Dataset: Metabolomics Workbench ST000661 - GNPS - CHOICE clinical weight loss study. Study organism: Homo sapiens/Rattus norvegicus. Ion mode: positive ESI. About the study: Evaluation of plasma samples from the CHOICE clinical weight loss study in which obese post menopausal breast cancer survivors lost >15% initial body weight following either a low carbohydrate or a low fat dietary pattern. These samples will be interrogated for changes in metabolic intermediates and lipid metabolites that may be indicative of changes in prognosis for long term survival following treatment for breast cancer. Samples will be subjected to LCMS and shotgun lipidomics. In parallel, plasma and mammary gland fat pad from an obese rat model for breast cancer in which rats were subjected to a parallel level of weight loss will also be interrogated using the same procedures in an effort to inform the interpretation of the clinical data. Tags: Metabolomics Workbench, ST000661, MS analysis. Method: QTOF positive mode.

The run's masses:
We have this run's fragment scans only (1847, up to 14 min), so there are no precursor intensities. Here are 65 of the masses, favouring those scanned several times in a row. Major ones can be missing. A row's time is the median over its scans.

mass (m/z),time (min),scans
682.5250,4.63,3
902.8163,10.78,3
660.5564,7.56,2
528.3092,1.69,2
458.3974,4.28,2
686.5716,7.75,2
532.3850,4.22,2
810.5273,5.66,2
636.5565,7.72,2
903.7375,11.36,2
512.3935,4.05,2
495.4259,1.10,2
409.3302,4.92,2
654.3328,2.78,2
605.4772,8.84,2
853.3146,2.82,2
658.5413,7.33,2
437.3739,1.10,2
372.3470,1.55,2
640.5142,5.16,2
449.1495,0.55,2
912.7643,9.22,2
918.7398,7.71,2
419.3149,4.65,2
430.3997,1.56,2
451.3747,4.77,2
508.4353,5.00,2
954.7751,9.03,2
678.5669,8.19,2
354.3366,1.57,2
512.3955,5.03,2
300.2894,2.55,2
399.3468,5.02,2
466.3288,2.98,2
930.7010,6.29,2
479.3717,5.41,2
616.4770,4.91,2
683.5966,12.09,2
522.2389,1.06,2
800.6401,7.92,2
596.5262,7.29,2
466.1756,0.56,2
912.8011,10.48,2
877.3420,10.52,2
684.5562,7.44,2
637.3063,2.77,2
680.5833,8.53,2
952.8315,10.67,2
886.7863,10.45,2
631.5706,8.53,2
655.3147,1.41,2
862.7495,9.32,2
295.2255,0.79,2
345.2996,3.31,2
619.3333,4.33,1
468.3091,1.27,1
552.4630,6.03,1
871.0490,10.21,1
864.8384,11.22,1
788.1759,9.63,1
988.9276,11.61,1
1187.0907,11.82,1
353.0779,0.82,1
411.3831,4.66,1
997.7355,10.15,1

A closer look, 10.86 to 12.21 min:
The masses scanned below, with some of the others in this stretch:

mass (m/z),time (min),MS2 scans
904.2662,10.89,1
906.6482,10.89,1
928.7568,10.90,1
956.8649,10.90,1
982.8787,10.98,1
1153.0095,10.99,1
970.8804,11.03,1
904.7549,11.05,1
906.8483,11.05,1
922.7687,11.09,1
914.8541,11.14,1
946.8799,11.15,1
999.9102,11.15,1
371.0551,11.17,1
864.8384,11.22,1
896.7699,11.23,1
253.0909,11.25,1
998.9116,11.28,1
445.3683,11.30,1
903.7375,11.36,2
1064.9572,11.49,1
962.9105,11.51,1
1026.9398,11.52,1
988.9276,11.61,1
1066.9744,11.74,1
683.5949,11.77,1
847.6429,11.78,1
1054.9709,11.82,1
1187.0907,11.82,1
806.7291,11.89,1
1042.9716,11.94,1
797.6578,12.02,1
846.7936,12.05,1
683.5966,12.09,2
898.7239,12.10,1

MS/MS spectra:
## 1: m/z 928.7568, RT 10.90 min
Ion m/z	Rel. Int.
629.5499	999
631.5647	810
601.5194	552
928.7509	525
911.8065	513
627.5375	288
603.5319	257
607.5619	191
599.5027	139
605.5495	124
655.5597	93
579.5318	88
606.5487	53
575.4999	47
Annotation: Ion formula probably C57H102NO8+. This ion alone may not settle the call. Estimated probability 0.54.
Peak assignments: 599.5027 C39H67O4+; 601.5194 C39H69O4+; 605.5495 C39H73O4+; 606.5487 C38H72NO4+; 627.5375 C41H71O4+; 629.5499 C41H73O4+; 631.5647 C41H75O4+

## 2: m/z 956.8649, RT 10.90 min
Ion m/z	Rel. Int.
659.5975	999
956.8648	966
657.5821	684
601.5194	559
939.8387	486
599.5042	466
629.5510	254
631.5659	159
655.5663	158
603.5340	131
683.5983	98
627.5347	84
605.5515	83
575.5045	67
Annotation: triacylglycerol; TG 58:4; C61H110O6; [M+NH4]+. Only the total of carbons and double bonds is known.
Peak assignments: 575.5045 C37H67O4+; 599.5042 C39H67O4+; 601.5194 C39H69O4+; 603.5340 C39H71O4+; 605.5515 C39H73O4+; 627.5347 C41H71O4+; 629.5510 C41H73O4+; 631.5659 C41H75O4+; 655.5663 C43H75O4+; 657.5821 C43H77O4+; 659.5975 C43H79O4+; 683.5983 C45H79O4+; 939.8387 C61H111O6+ (NH3 lost); 956.8648 precursor

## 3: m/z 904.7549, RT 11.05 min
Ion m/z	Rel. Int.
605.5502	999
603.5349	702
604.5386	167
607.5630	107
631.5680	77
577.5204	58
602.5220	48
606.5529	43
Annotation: Ion formula probably C53H103NNaO8+. This ion alone may not settle the call. Estimated probability 0.71.
Peak assignments: 607.5630 C37H76NaO4+

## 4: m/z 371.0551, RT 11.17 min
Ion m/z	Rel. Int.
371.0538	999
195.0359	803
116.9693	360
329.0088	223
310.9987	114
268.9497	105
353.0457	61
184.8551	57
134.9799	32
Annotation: Reads as metal adduct ion. Estimated probability 0.78.

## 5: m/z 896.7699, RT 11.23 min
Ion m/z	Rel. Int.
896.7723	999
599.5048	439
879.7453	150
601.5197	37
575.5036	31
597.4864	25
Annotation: triacylglycerol; TG 54:6; C57H98O6; [M+NH4]+. Sum composition; the individual chains are not resolved.
Peak assignments: 575.5036 C37H67O4+; 597.4864 C39H65O4+; 599.5048 C39H67O4+; 601.5197 C39H69O4+; 879.7453 C57H99O6+ (NH3 lost); 896.7723 precursor

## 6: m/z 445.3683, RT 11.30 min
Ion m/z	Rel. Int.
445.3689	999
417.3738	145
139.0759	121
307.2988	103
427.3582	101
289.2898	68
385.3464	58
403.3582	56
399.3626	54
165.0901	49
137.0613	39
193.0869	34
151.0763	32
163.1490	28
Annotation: Composition C29H49O3+; not identified further. Estimated probability 0.98.
Peak assignments: 139.0759 C8H11O2+; 151.0763 C9H11O2+; 163.1490 C12H19+; 193.0869 C11H13O3+; 289.2898 C21H37+ (C8H12O3 lost); 307.2988 C21H39O+ (C8H10O2 lost); 385.3464 C27H45O+ (C2H4O2 lost); 399.3626 C28H47O+ (CH2O2 lost); 403.3582 C27H47O2+ (C2H2O lost); 417.3738 C28H49O2+ (CO lost); 427.3582 C29H47O2+ (H2O lost); 445.3689 precursor

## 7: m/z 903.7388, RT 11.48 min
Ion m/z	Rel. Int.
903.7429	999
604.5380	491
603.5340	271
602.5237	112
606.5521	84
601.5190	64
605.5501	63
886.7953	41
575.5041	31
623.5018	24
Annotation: Ion formula probably C57H100NaO6+.

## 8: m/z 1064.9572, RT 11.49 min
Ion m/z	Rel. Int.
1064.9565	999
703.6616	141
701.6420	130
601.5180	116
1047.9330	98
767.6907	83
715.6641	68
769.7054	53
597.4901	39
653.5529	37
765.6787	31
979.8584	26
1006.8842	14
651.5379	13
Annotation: Likely formula C69H122O6 ([M+NH4]+, ion C69H126NO6+). Estimated probability 0.84.
Peak assignments: 597.4901 C39H65O4+; 601.5180 C39H69O4+; 651.5379 C43H71O4+; 653.5529 C43H73O4+; 701.6420 C46H85O4+; 703.6616 C46H87O4+; 715.6641 C47H87O4+; 765.6787 C51H89O4+; 767.6907 C51H91O4+; 769.7054 C51H93O4+; 979.8584 C63H113NO6+•; 1006.8842 C65H116NO6+ (C4H10 lost); 1047.9330 C69H123O6+ (NH3 lost); 1064.9565 precursor

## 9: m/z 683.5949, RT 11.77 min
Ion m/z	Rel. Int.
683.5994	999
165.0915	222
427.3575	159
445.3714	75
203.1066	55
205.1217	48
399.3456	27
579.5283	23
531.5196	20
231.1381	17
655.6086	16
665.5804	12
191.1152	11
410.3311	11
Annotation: Ion formula probably C45H79O4+. Estimated probability 0.73.
Peak assignments: 165.0915 C10H13O2+; 203.1066 C13H15O2+; 205.1217 C13H17O2+; 231.1381 C15H19O2+; 399.3456 C24H47O4+; 427.3575 C29H47O2+; 445.3714 C29H49O3+; 655.6086 C44H79O3+ (CO lost); 683.5994 precursor

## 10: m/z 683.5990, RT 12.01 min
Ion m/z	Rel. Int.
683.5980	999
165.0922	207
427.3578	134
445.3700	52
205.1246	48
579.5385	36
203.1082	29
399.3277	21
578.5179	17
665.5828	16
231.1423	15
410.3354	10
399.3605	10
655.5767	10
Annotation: Ion formula probably C45H79O4+. Estimated probability 0.73.
Peak assignments: 165.0922 C10H13O2+; 203.1082 C13H15O2+; 399.3277 C27H43O2+; 427.3578 C29H47O2+; 445.3700 C29H49O3+; 579.5385 C37H71O4+ (C8H8 lost); 683.5980 precursor

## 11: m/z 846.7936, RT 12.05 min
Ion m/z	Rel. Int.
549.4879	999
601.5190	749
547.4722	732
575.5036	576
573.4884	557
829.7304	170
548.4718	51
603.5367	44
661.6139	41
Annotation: Ion formula probably C54H104NO5+.
Peak assignments: 547.4722 C35H63O4+; 548.4718 C34H62NO4+; 549.4879 C35H65O4+; 575.5036 C37H67O4+; 603.5367 C39H71O4+; 661.6139 C43H81O4+ (C11H23NO lost)

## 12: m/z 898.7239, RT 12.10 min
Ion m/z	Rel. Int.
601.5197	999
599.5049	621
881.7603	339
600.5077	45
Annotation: Tentatively the lipid PC 44:2 (C52H100NO8P, [M+H]+). This spectrum alone may not be enough to confirm it. Estimated probability 0.64.
Peak assignments: 601.5197 C39H69O4+

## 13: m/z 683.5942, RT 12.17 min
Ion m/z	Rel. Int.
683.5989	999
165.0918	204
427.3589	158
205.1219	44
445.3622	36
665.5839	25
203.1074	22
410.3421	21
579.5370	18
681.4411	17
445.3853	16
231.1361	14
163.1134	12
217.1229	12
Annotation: Ion formula probably C45H79O4+. Estimated probability 0.73.
Peak assignments: 165.0918 C10H13O2+; 203.1074 C13H15O2+; 205.1219 C13H17O2+; 217.1229 C14H17O2+; 427.3589 C29H47O2+; 579.5370 C37H71O4+ (C8H8 lost); 683.5989 precursor

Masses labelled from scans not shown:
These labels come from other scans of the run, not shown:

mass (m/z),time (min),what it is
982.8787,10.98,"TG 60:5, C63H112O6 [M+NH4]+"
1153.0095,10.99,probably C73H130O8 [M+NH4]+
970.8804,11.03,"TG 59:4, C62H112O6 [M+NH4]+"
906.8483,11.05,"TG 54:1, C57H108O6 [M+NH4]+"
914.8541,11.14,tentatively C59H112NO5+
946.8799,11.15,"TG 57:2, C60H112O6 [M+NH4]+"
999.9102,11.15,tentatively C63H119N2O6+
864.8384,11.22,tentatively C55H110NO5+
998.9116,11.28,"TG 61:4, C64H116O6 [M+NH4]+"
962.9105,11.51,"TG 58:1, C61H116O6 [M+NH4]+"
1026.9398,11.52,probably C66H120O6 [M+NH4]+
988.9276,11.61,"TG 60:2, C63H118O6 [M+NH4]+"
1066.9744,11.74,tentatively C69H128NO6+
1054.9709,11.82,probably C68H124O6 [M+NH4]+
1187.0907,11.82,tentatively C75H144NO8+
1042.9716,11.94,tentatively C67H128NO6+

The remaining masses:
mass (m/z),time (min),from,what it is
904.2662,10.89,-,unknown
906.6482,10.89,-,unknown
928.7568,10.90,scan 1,tentatively C57H102NO8+
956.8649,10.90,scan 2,"TG 58:4, C61H110O6 [M+NH4]+"
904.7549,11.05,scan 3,tentatively C53H103NNaO8+
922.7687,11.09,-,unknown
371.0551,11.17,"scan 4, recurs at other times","probably a metal adduct ion (perhaps background, or a peak's tail)"
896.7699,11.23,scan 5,"TG 54:6, C57H98O6 [M+NH4]+"
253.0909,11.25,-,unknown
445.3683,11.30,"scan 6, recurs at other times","C29H49O3+ (perhaps background, or a peak's tail)"
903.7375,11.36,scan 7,tentatively C57H100NaO6+
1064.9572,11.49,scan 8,probably C69H122O6 [M+NH4]+
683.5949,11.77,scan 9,tentatively C45H79O4+
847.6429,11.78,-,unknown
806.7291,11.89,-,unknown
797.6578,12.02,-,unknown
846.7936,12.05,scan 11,tentatively C54H104NO5+
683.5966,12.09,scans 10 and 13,tentatively C45H79O4+
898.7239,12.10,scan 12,"tentatively PC 44:2, C52H100NO8P [M+H]+"